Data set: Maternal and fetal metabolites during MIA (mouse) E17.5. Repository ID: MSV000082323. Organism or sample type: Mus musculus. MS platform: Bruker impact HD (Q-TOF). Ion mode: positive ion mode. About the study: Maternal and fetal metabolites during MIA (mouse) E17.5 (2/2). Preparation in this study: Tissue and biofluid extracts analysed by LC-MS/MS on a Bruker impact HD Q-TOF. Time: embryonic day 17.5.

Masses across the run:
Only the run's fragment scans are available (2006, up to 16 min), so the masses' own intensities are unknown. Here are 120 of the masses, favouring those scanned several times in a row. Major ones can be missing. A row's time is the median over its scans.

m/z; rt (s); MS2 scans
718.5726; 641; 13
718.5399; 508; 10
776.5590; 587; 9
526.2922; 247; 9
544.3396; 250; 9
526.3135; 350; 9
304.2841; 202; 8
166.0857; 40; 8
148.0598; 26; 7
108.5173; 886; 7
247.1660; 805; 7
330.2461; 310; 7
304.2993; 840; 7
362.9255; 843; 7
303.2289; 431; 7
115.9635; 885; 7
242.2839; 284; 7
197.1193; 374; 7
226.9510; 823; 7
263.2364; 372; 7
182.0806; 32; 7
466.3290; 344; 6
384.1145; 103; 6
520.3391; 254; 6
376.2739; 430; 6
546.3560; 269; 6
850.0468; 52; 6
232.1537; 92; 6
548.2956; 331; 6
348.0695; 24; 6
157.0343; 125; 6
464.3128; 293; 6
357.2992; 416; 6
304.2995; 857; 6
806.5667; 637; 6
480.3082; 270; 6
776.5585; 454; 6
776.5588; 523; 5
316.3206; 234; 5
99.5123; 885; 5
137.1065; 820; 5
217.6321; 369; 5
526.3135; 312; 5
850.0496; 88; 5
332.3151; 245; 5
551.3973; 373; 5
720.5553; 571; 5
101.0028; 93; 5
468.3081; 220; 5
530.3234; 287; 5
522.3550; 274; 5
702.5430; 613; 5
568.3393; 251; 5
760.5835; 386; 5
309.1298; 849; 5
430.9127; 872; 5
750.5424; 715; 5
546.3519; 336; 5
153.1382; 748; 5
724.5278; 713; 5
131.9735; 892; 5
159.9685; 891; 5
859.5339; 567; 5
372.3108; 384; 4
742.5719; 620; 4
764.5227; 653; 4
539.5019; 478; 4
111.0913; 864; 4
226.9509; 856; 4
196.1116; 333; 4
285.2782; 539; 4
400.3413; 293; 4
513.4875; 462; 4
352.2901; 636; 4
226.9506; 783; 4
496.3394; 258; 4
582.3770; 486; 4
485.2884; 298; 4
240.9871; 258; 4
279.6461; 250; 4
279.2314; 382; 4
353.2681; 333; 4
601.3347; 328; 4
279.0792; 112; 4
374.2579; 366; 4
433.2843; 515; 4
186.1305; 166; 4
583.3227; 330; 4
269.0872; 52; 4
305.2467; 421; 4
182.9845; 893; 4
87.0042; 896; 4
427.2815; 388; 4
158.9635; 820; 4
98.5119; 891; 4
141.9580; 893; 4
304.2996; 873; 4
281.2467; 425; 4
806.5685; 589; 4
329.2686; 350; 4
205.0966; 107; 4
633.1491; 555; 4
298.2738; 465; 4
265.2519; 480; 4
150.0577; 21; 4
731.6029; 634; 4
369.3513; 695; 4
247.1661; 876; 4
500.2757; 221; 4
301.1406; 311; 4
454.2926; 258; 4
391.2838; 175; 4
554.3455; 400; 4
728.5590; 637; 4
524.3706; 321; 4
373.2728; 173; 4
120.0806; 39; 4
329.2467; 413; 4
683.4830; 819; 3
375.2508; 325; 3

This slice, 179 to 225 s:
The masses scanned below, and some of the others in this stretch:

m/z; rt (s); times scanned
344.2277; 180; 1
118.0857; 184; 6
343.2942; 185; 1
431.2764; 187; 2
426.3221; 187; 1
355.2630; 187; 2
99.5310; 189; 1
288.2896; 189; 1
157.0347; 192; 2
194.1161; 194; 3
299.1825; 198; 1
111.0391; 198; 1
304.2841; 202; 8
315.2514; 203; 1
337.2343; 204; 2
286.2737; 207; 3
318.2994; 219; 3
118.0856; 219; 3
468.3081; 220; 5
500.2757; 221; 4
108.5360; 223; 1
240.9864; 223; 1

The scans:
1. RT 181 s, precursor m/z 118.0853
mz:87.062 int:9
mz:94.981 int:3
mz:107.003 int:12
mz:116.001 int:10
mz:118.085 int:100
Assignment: Ion formula probably C5H12NO2+. This scan alone may not settle the call.

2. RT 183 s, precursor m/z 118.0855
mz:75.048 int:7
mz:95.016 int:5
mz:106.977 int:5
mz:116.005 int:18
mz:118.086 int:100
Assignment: Ion formula probably C5H12NO2+. This scan alone may not settle the call.

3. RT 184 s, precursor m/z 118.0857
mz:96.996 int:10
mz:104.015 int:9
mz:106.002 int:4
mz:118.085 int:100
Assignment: Ion formula probably C5H12NO2+.

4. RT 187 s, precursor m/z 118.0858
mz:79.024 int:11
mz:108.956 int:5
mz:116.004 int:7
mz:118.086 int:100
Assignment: Ion formula C5H12NO2+; adduct and structure open.

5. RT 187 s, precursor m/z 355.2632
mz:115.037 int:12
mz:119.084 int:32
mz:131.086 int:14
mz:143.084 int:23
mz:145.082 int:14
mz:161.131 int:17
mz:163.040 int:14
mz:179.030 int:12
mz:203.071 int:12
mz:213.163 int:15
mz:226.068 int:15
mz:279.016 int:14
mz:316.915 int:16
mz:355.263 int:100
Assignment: Ion formula probably C24H35O2+. Some main peaks are unassigned, so the spectrum may be mixed.

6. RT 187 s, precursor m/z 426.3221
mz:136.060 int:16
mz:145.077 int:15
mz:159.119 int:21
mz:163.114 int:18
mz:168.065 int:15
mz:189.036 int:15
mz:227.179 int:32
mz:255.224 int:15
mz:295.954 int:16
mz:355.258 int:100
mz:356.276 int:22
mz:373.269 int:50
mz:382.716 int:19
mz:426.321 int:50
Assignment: Ion formula probably C24H44NO5+. Some main peaks are unassigned, so the spectrum may be mixed.

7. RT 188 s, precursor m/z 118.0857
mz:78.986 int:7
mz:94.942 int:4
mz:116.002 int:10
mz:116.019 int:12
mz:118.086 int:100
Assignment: Ion formula probably C5H12NO2+.

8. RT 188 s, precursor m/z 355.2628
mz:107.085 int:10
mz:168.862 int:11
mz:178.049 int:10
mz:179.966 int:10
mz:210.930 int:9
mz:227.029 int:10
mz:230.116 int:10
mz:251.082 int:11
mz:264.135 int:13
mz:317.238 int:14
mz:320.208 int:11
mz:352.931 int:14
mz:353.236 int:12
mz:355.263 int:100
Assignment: Ion formula probably C24H35O2+. This scan alone may not settle the call.

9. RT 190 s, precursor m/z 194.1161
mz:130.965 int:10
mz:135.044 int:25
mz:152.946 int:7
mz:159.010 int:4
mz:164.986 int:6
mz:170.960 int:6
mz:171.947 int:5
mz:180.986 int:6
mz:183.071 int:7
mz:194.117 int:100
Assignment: Ion formula probably C11H16NO2+. This scan alone may not settle the call.

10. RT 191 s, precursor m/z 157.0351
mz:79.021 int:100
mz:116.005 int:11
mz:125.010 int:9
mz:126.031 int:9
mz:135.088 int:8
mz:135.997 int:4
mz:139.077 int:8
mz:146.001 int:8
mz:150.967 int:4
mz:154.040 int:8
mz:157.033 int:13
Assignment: Ion formula probably C4H13O2S2+. Estimated probability 0.89.
Fragment ions:
  m/z 157.033 C4H13O2S2+ precursor
  m/z 79.021 C2H7OS+ (loss of C2H6OS)

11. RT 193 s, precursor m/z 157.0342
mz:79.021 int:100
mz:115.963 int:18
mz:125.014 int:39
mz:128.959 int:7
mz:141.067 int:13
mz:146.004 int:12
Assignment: Ion formula probably C4H13O2S2+. This scan alone may not settle the call. Estimated probability 0.87.
Fragment ions:
  m/z 79.021 C2H7OS+ (loss of C2H6OS)

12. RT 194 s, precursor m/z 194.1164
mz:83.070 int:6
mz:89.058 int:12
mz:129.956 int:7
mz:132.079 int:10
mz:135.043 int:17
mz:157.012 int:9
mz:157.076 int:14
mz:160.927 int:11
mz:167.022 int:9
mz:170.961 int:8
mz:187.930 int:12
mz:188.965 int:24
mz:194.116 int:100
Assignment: Ion formula probably C11H16NO2+. This scan alone may not settle the call.

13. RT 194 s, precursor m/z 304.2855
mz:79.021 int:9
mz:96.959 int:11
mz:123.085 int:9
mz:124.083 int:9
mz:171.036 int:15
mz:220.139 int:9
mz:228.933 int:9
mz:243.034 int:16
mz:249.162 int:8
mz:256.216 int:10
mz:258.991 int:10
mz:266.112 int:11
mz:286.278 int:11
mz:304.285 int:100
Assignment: Ion formula probably C17H38NO3+. This scan alone may not settle the call.

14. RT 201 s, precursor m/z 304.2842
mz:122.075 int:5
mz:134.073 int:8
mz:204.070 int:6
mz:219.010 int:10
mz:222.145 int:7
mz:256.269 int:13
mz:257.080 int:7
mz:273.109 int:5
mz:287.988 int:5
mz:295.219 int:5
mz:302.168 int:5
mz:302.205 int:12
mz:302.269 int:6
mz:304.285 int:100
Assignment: Ion formula probably C17H38NO3+. This scan alone may not settle the call.

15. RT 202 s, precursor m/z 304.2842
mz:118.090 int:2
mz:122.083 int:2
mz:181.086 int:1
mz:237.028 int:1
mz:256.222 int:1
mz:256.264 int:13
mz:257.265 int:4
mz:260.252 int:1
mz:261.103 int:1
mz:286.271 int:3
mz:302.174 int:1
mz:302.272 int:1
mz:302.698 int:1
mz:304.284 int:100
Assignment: Ion formula C17H38NO3+; adduct and structure open. This scan alone may not settle the call.

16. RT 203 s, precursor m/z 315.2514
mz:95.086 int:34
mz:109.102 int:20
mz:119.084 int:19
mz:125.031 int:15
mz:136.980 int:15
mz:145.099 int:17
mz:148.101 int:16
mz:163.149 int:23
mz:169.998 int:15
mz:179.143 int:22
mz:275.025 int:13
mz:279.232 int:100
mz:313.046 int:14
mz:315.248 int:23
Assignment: Ion formula probably C18H35O4+. Some main peaks are unassigned, so the spectrum may be mixed.

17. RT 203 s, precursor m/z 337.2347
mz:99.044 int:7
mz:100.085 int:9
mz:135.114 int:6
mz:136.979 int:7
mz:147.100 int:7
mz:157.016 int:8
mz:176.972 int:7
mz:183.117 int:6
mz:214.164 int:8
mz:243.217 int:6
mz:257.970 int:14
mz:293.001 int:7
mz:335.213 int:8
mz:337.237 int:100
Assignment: Small ions: 99.044 C5H7O2+.

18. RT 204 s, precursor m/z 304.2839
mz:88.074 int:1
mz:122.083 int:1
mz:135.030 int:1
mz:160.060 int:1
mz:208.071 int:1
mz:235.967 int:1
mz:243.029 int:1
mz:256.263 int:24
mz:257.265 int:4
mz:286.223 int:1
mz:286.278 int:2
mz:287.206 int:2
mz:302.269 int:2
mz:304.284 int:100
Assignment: Ion formula probably C17H38NO3+. This scan alone may not settle the call. Estimated probability 0.77.
Fragment ions:
  m/z 304.284 C17H38NO3+ precursor
  m/z 256.263 C16H34NO+ (loss of CH4O2)

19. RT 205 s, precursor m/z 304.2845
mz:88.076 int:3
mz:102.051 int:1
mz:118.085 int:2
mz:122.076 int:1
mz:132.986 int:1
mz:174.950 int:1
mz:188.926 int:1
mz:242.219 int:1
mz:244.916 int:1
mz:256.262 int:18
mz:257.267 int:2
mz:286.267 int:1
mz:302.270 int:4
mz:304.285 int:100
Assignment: Likely formula C17H37NO3 ([M+H]+, ion C17H38NO3+). Estimated probability 0.72.
Fragment ions:
  m/z 304.285 C17H38NO3+ precursor
  m/z 256.262 C16H34NO+ (loss of CH4O2)
  m/z 118.085 C5H12NO2+
  m/z 88.076 C4H10NO+

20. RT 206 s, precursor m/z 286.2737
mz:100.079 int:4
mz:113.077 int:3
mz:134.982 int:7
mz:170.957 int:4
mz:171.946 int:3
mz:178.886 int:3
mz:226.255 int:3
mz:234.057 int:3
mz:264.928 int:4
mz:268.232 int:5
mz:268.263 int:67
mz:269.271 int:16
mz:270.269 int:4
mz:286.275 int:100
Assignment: Mass differences fit H2O to 268.263. Candidate ion formulas, none certain: C17H36NO2+, score 0.86. If right, neutral C17H35NO2, [M+H]+.

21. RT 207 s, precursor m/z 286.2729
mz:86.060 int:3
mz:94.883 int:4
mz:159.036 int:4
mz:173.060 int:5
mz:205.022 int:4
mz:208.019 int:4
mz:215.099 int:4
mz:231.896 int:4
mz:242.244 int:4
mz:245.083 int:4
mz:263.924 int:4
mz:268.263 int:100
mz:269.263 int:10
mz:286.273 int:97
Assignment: Likely formula C17H35NO2 ([M+H]+, ion C17H36NO2+). Estimated probability 0.76.
Fragment ions:
  m/z 286.273 C17H36NO2+ precursor
  m/z 268.263 C17H34NO+ (loss of H2O)

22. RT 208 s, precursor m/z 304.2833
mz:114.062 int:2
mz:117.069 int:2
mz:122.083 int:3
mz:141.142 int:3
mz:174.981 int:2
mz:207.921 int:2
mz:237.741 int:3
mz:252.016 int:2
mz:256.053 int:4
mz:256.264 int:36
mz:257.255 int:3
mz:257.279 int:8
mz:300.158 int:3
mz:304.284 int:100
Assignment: Ion formula probably C17H38NO3+. This scan alone may not settle the call. Estimated probability 0.77.
Fragment ions:
  m/z 304.284 C17H38NO3+ precursor
  m/z 256.264 C16H34NO+ (loss of CH4O2)

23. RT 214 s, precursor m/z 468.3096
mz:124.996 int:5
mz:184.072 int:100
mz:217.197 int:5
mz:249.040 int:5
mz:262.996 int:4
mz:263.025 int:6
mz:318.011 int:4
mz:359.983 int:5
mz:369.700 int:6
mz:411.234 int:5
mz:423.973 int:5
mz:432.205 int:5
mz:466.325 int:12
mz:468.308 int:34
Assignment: Ion formula probably C22H47NO7P+. Estimated probability 0.66.
Fragment ions:
  m/z 468.308 C22H47NO7P+ precursor
  m/z 184.072 C5H15NO4P+

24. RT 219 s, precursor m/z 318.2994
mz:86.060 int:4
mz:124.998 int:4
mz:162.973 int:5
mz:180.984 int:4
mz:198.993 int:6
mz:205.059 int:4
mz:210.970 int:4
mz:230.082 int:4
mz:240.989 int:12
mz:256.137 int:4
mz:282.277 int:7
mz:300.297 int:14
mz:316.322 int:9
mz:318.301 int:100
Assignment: Ion formula probably C18H40NO3+.

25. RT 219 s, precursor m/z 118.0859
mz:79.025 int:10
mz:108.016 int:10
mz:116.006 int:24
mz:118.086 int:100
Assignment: Ion formula C5H12NO2+; adduct and structure open.

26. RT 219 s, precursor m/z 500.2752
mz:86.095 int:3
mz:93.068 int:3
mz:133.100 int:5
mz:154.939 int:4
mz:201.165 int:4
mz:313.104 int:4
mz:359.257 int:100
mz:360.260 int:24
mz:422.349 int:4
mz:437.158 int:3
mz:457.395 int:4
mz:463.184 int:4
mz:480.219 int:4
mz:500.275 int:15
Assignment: [M+H]+ of LPE 20:5, C25H42NO7P (rule-based lipid annotation). Double-bond position and branching are not determined.
Fragment ions:
  m/z 500.275 C25H43NO7P+ precursor
  m/z 359.257 C23H35O3+
  m/z 133.100 C10H13+

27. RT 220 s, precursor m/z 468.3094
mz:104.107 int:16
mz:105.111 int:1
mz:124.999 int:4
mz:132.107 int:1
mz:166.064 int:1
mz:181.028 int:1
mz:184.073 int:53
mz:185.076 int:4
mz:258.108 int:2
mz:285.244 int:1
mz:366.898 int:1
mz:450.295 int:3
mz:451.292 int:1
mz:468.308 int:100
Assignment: lysophosphatidylcholine; LPC 14:0; C22H46NO7P; [M+H]+.
Fragment ions:
  m/z 468.308 C22H47NO7P+ precursor
  m/z 450.295 C22H45NO6P+ (loss of H2O)
  m/z 184.073 C5H15NO4P+
  m/z 124.999 C2H6O4P+
  m/z 104.107 C5H14NO+

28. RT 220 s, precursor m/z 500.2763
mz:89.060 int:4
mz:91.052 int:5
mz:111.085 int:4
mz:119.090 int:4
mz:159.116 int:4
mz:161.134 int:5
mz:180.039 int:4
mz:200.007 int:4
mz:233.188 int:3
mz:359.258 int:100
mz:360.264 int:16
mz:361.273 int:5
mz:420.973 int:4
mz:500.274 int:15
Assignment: [M+H]+ of LPE 20:5, C25H42NO7P (rule-based lipid annotation). Double-bond position and branching are not determined.
Fragment ions:
  m/z 500.274 C25H43NO7P+ precursor
  m/z 361.273 C23H37O3+
  m/z 360.264 C19H39NO3P+
  m/z 359.258 C23H35O3+
  m/z 159.116 C12H15+

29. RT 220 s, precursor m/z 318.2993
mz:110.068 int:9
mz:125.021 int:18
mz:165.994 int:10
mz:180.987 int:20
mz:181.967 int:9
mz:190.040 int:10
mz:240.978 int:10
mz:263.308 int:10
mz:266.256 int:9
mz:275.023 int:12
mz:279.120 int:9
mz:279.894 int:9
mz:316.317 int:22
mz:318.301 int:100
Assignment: Ion formula probably C18H40NO3+.

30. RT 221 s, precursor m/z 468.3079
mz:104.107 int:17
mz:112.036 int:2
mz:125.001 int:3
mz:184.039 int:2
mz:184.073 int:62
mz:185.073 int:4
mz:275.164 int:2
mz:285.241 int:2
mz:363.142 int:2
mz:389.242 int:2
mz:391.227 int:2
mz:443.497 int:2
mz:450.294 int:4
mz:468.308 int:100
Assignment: lysophosphatidylcholine; LPC 14:0; C22H46NO7P; [M+H]+. The spectrum gives chain length, not branching or attachment site.
Fragment ions:
  m/z 468.308 C22H47NO7P+ precursor
  m/z 450.294 C22H45NO6P+ (loss of H2O)
  m/z 184.073 C5H15NO4P+
  m/z 104.107 C5H14NO+

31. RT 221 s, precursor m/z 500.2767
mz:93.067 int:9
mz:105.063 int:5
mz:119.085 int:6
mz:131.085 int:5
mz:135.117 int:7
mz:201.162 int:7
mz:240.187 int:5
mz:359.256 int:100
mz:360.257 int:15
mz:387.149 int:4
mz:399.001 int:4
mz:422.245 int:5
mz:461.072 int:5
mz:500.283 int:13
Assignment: Level 3: LPE 20:5 | C25H42NO7P | [M+H]+.
Fragment ions:
  m/z 422.245 C23H37NO4P+ (loss of C2H6O3)
  m/z 359.256 C23H35O3+
  m/z 201.162 C15H21+
  m/z 135.117 C10H15+
  m/z 131.085 C10H11+
  m/z 119.085 C9H11+

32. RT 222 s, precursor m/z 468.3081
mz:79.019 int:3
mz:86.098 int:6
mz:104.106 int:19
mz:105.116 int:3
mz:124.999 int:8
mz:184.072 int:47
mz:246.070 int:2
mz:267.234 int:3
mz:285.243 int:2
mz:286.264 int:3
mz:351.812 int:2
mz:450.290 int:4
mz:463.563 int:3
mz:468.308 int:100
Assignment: Fragments are those of a lysophosphatidylcholine. Mass fits LPC 14:0, C22H46NO7P, as [M+H]+.
Fragment ions:
  m/z 468.308 C22H47NO7P+ precursor
  m/z 285.243 C17H33O3+
  m/z 184.072 C5H15NO4P+
  m/z 124.999 C2H6O4P+
  m/z 104.106 C5H14NO+

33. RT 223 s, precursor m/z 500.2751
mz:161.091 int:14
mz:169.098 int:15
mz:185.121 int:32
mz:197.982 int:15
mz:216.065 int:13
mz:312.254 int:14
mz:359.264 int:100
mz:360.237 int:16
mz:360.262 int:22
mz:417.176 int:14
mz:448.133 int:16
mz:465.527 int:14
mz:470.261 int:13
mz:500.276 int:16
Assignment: Ion formula C25H43NO7P+; adduct and structure open. This scan alone may not settle the call.

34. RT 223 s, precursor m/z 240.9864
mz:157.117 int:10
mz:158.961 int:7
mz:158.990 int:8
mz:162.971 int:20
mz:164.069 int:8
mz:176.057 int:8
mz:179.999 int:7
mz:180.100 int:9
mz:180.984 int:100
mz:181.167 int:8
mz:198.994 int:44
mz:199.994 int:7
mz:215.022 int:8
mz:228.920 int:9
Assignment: Likely inorganic or metal-containing ion. Estimated probability 0.80.

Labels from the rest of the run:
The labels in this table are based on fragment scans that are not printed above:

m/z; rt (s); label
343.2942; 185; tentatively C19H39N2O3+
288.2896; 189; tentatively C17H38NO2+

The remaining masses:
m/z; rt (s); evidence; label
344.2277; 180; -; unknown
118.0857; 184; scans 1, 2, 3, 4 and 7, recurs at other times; tentatively C5H12NO2+ (perhaps background, or a peak's tail)
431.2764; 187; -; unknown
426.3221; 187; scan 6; tentatively C24H44NO5+ (the spectrum may be mixed)
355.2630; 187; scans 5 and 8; tentatively C24H35O2+ (the spectrum may be mixed)
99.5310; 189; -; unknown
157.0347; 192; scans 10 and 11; tentatively C4H13O2S2+
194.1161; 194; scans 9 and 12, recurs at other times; tentatively C11H16NO2+ (perhaps background, or a peak's tail)
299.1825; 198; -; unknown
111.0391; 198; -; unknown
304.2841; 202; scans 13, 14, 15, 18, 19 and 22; probably C17H37NO3 [M+H]+
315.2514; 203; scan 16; tentatively C18H35O4+ (the spectrum may be mixed)
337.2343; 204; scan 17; unknown
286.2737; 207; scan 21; probably C17H35NO2 [M+H]+
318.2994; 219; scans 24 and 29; tentatively C18H40NO3+
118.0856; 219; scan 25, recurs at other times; probably C5H12NO2+ (perhaps background, or a peak's tail)
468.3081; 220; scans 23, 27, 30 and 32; LPC 14:0, C22H46NO7P [M+H]+
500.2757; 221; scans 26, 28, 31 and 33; LPE 20:5, C25H42NO7P [M+H]+
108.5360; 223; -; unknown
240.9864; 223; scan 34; probably an inorganic or metal-containing ion